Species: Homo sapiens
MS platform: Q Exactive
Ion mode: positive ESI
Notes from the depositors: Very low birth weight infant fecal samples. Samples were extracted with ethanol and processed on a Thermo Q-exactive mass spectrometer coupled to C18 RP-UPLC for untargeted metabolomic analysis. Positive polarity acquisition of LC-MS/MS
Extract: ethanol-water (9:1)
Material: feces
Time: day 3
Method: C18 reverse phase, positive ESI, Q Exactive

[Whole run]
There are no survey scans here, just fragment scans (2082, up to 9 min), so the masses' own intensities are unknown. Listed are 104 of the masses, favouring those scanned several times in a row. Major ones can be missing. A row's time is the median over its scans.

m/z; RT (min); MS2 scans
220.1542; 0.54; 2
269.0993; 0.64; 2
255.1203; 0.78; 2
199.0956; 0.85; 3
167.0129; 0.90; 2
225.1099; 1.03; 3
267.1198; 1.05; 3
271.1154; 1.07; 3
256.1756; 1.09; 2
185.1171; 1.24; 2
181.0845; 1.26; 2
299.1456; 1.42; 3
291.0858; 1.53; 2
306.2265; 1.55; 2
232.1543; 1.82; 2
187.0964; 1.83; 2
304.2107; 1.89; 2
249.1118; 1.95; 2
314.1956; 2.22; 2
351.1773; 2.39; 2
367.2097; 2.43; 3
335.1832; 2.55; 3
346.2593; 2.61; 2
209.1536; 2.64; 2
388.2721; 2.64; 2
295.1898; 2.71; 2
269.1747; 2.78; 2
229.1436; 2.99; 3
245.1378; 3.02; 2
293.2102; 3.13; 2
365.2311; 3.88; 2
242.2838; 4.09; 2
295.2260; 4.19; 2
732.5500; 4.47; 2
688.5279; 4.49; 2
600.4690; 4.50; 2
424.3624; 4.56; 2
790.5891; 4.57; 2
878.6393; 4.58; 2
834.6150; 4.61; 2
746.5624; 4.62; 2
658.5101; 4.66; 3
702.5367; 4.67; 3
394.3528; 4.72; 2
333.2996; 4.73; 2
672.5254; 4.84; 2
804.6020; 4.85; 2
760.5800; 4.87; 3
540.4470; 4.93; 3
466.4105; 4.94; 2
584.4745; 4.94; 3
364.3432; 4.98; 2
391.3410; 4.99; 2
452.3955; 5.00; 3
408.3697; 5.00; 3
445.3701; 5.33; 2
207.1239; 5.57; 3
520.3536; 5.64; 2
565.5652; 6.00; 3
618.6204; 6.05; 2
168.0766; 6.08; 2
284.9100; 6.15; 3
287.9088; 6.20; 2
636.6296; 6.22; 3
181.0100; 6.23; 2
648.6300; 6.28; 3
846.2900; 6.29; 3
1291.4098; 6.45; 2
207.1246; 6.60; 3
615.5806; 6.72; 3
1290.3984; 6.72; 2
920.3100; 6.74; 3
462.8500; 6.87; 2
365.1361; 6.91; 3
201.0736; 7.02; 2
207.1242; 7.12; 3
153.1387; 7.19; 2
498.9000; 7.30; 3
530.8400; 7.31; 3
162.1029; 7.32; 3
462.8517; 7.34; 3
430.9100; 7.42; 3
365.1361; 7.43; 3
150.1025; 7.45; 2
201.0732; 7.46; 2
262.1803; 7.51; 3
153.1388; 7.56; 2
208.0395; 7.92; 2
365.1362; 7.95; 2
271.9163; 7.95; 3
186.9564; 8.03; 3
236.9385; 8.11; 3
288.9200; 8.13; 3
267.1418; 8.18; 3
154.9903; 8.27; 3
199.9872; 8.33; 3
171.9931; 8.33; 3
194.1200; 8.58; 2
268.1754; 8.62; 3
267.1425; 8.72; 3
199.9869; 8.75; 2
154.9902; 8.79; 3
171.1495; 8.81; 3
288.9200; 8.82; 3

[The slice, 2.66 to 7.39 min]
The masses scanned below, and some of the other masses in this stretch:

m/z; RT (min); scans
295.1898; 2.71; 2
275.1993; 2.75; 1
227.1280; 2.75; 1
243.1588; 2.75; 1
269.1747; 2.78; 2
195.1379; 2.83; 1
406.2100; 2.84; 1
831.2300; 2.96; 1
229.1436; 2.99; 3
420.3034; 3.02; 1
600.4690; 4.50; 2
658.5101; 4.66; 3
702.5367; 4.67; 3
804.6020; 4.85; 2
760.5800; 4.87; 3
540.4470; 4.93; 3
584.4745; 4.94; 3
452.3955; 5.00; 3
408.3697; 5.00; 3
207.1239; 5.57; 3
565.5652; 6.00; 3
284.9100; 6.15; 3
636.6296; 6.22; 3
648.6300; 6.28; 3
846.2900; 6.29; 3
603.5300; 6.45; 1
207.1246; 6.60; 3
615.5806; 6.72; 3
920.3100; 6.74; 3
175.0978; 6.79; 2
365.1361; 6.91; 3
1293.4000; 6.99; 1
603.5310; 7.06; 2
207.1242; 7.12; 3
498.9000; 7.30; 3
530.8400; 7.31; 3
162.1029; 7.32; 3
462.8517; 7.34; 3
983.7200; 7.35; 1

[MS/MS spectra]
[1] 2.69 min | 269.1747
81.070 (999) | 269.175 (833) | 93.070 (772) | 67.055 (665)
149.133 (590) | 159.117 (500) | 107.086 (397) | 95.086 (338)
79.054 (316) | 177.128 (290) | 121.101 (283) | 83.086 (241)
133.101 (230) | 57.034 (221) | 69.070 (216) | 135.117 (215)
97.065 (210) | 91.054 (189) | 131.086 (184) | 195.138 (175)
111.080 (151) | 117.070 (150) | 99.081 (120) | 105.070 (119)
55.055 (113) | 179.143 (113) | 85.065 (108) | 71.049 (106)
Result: Composition C15H25O4+; not identified further. (p = 1.00).
Assigned peaks:
55.055 C4H7+
57.034 C3H5O+
67.055 C5H7+
69.070 C5H9+
71.049 C4H7O+
79.054 C6H7+
81.070 C6H9+
83.086 C6H11+
85.065 C5H9O+
91.054 C7H7+
93.070 C7H9+
95.086 C7H11+
97.065 C6H9O+
99.081 C6H11O+
105.070 C8H9+
107.086 C8H11+
111.080 C7H11O+
117.070 C9H9+
121.101 C9H13+
131.086 C10H11+
133.101 C10H13+
135.117 C10H15+
149.133 C11H17+
159.117 C12H15+
177.128 C12H17O+ (C3H8O3 lost)
179.143 C12H19O+ (C3H6O3 lost)
195.138 C12H19O2+ (C3H6O2 lost)
269.175 C15H25O4+ precursor

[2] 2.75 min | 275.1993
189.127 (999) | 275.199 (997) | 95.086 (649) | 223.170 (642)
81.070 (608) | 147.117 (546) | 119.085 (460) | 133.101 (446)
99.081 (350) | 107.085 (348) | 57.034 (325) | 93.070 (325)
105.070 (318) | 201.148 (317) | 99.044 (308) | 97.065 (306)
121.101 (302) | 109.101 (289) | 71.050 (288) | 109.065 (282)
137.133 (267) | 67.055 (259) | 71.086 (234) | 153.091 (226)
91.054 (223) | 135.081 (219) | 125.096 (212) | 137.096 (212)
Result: Composition C18H27O2+; not identified further. (p = 1.00).
Assigned peaks:
57.034 C3H5O+
67.055 C5H7+
71.050 C4H7O+
71.086 C5H11+
81.070 C6H9+
91.054 C7H7+
93.070 C7H9+
95.086 C7H11+
97.065 C6H9O+
99.044 C5H7O2+
99.081 C6H11O+
105.070 C8H9+
107.085 C8H11+
109.065 C7H9O+
109.101 C8H13+
119.085 C9H11+
121.101 C9H13+
125.096 C8H13O+
133.101 C10H13+
135.081 C9H11O+
137.096 C9H13O+
137.133 C10H17+
147.117 C11H15+
153.091 C9H13O2+
189.127 C13H17O+ (C5H10O lost)
223.170 C14H23O2+ (C4H4 lost)
275.199 C18H27O2+ precursor

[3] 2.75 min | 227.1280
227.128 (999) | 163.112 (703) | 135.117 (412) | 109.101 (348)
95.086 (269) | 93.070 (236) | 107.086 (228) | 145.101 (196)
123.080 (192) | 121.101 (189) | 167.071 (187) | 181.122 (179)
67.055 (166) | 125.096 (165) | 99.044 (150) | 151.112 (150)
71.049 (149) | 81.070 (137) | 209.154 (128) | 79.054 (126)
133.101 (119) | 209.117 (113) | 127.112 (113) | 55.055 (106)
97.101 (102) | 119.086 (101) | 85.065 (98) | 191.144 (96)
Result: Composition C12H19O4+; not identified further. (p = 1.00).
Assigned peaks:
55.055 C4H7+
67.055 C5H7+
71.049 C4H7O+
79.054 C6H7+
81.070 C6H9+
85.065 C5H9O+
93.070 C7H9+
95.086 C7H11+
97.101 C7H13+
99.044 C5H7O2+
107.086 C8H11+
109.101 C8H13+
119.086 C9H11+
121.101 C9H13+
123.080 C8H11O+
125.096 C8H13O+
127.112 C8H15O+
133.101 C10H13+ (C2H6O4 lost)
135.117 C10H15+ (C2H4O4 lost)
145.101 C11H13+
151.112 C10H15O+ (C2H4O3 lost)
163.112 C11H15O+ (CH2O2 + H2O lost)
167.071 C9H11O3+ (C3H8O lost)
181.122 C11H17O2+ (CH2O2 lost)
209.117 C12H17O3+ (H2O lost)
227.128 C12H19O4+ precursor

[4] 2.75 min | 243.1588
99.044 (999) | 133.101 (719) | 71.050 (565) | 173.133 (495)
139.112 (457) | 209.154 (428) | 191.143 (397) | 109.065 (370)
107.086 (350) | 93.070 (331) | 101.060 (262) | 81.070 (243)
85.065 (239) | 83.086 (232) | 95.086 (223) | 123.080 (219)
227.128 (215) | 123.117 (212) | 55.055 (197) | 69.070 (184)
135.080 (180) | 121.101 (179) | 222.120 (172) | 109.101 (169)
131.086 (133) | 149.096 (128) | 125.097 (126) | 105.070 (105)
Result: Likely formula C13H22O4 ([M+H]+, ion C13H23O4+). (p = 0.88).
Assigned peaks:
55.055 C4H7+
69.070 C5H9+
71.050 C4H7O+
81.070 C6H9+
83.086 C6H11+
85.065 C5H9O+
93.070 C7H9+
95.086 C7H11+
99.044 C5H7O2+
101.060 C5H9O2+
105.070 C8H9+
107.086 C8H11+
109.065 C7H9O+
109.101 C8H13+
121.101 C9H13+
123.080 C8H11O+
123.117 C9H15+
125.097 C8H13O+
131.086 C10H11+
133.101 C10H13+
139.112 C9H15O+
149.096 C10H13O+
227.128 C12H19O4+ (CH4 lost)

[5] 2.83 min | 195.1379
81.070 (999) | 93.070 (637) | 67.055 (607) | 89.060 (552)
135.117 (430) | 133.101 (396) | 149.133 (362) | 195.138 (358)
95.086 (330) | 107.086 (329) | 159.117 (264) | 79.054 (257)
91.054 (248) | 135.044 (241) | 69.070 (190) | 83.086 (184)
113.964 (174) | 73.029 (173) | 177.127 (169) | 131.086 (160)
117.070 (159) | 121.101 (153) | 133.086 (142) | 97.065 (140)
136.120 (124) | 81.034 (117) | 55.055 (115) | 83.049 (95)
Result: Composition C12H19O2+; not identified further. (p = 1.00).
Assigned peaks:
55.055 C4H7+
67.055 C5H7+
69.070 C5H9+
73.029 C3H5O2+
79.054 C6H7+
81.034 C5H5O+
81.070 C6H9+
83.049 C5H7O+
83.086 C6H11+
91.054 C7H7+
93.070 C7H9+
95.086 C7H11+
97.065 C6H9O+ (C6H10O lost)
107.086 C8H11+ (C4H8O2 lost)
117.070 C9H9+
121.101 C9H13+ (C3H6O2 lost)
131.086 C10H11+
133.101 C10H13+ (C2H6O2 lost)
135.117 C10H15+ (C2H4O2 lost)
149.133 C11H17+ (CH2O2 lost)
159.117 C12H15+ (2 H2O lost)
177.127 C12H17O+ (H2O lost)
195.138 C12H19O2+ precursor

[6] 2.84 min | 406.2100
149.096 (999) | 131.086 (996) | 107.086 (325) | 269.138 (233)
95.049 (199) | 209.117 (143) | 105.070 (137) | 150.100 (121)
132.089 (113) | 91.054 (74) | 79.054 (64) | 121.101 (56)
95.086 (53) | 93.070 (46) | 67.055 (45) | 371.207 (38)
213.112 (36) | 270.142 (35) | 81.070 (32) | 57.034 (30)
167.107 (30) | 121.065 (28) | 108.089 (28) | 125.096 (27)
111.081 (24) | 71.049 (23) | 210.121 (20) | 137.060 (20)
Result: Likely formula C18H28O9 ([M+NH4]+, ion C18H32NO9+). (p = 0.99).
Assigned peaks:
67.055 C5H7+
79.054 C6H7+
91.054 C7H7+
93.070 C7H9+
95.049 C6H7O+
95.086 C7H11+
105.070 C8H9+
107.086 C8H11+
121.101 C9H13+
131.086 C10H11+
149.096 C10H13O+
209.117 C12H17O3+
269.138 C14H21O5+

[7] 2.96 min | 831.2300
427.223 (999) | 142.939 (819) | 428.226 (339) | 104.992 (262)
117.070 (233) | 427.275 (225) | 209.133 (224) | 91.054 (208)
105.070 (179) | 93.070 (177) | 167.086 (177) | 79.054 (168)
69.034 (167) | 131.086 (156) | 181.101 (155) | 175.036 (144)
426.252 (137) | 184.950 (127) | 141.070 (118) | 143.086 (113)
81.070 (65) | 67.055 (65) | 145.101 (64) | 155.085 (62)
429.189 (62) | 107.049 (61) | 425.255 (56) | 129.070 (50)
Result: Fragments with one fitting formula: 155.085 C12H11+, 145.101 C11H13+, 143.086 C11H11+, 141.070 C11H9+, 131.086 C10H11+, 129.070 C10H9+, 117.070 C9H9+, 105.070 C8H9+, 93.070 C7H9+, 91.054 C7H7+, 81.070 C6H9+, 79.054 C6H7+, 69.034 C4H5O+, 67.055 C5H7+. Often a marker: 91.054 (benzyl or tropylium); isomers are possible.

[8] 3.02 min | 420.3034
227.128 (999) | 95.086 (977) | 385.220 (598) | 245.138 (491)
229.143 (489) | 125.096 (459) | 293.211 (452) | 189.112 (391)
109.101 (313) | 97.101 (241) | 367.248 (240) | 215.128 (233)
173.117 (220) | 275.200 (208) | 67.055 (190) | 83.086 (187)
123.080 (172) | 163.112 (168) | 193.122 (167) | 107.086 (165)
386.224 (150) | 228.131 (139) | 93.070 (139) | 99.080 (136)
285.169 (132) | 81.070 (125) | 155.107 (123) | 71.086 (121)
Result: Fragments with one fitting formula: 109.101 C8H13+, 107.086 C8H11+, 97.101 C7H13+, 95.086 C7H11+, 93.070 C7H9+, 83.086 C6H11+, 81.070 C6H9+, 71.086 C5H11+, 67.055 C5H7+.

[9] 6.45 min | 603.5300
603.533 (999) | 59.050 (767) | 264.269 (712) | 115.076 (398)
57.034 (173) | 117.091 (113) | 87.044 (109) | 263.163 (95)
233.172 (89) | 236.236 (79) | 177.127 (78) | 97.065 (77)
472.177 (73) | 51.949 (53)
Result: Ranked ion formulas (unconfirmed): C34H71N2O6+, score 0.60. Assuming C34H71N2O6+: assigned ions: 264.269 C18H34N+, 263.163 C16H23O3+, 236.236 C16H30N+, 177.127 C12H17O+, 117.091 C6H13O2+, 115.076 C6H11O2+, 97.065 C6H9O+, 87.044 C4H7O2+, 59.050 C3H7O+, 57.034 C3H5O+.

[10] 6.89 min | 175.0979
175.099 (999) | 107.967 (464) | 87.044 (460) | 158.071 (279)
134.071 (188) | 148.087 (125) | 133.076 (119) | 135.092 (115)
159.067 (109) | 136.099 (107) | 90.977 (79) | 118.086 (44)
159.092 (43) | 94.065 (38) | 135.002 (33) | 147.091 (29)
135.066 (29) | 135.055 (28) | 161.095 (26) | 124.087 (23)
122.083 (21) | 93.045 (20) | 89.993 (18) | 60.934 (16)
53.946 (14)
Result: Best ion formula, uncertain: C9H11N4+.

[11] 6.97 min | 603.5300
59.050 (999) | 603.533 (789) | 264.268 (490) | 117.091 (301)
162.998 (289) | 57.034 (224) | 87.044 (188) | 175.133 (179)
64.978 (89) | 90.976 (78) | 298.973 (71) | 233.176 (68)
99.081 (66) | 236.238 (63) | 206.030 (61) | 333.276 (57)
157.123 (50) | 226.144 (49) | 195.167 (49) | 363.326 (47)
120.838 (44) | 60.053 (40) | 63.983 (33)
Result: Fragments with one fitting formula: 117.091 C6H13O2+, 87.044 C4H7O2+, 59.050 C3H7O+, 57.034 C3H5O+. Ranked ion formulas (unconfirmed): C34H71N2O6+, score 0.42.

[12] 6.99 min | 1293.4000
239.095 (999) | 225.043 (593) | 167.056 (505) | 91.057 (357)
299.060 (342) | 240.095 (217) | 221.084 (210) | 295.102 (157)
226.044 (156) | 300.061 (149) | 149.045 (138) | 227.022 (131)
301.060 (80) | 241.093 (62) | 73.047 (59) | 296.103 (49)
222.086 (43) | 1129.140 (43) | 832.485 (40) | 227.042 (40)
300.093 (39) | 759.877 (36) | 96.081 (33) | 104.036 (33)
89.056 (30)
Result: Likely siloxane background ion. (p = 0.95)

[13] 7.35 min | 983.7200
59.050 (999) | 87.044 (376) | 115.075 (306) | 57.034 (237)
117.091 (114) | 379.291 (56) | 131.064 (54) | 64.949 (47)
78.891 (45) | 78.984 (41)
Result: Fragments with one fitting formula: 87.044 C4H7O2+, 59.050 C3H7O+, 57.034 C3H5O+.

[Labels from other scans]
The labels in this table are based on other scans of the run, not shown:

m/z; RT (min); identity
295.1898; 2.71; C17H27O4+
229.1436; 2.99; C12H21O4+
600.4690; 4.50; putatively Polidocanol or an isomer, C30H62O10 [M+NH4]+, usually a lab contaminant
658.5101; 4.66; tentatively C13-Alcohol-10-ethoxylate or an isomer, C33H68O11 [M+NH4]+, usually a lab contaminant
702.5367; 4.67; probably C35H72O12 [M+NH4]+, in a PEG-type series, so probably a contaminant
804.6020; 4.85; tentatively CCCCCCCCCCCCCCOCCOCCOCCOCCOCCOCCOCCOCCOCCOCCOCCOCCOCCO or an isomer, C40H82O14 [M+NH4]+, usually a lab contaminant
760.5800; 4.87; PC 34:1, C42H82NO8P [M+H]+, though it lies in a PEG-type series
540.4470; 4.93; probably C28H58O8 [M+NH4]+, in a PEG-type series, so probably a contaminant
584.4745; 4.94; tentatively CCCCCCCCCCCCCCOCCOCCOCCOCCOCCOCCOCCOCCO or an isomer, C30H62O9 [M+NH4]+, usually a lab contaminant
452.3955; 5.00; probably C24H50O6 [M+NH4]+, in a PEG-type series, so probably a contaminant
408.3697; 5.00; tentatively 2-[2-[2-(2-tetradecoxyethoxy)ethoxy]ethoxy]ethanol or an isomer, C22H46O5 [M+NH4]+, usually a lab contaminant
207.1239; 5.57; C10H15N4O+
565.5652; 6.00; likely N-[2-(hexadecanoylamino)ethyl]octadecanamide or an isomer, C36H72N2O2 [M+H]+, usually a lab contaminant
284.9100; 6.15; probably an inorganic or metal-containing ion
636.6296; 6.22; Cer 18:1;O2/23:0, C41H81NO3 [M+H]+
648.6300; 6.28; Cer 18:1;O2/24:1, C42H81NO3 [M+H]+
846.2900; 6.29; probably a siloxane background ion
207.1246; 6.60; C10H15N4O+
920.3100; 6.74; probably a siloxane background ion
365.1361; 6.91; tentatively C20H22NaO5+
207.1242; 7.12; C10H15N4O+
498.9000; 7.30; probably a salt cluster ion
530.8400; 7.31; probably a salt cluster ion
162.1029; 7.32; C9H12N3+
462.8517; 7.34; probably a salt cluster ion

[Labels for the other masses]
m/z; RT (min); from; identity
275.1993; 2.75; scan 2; C18H27O2+
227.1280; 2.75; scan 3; C12H19O4+
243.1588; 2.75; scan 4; probably C13H22O4 [M+H]+
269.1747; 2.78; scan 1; C15H25O4+
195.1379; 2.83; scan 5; C12H19O2+
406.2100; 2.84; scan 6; probably C18H28O9 [M+NH4]+
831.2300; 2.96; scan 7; unlabelled
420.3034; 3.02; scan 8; unlabelled
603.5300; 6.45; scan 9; unlabelled
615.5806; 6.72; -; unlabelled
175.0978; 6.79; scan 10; tentatively C9H11N4+
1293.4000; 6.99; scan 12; probably a siloxane background ion
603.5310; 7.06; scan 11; unlabelled
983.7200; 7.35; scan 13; unlabelled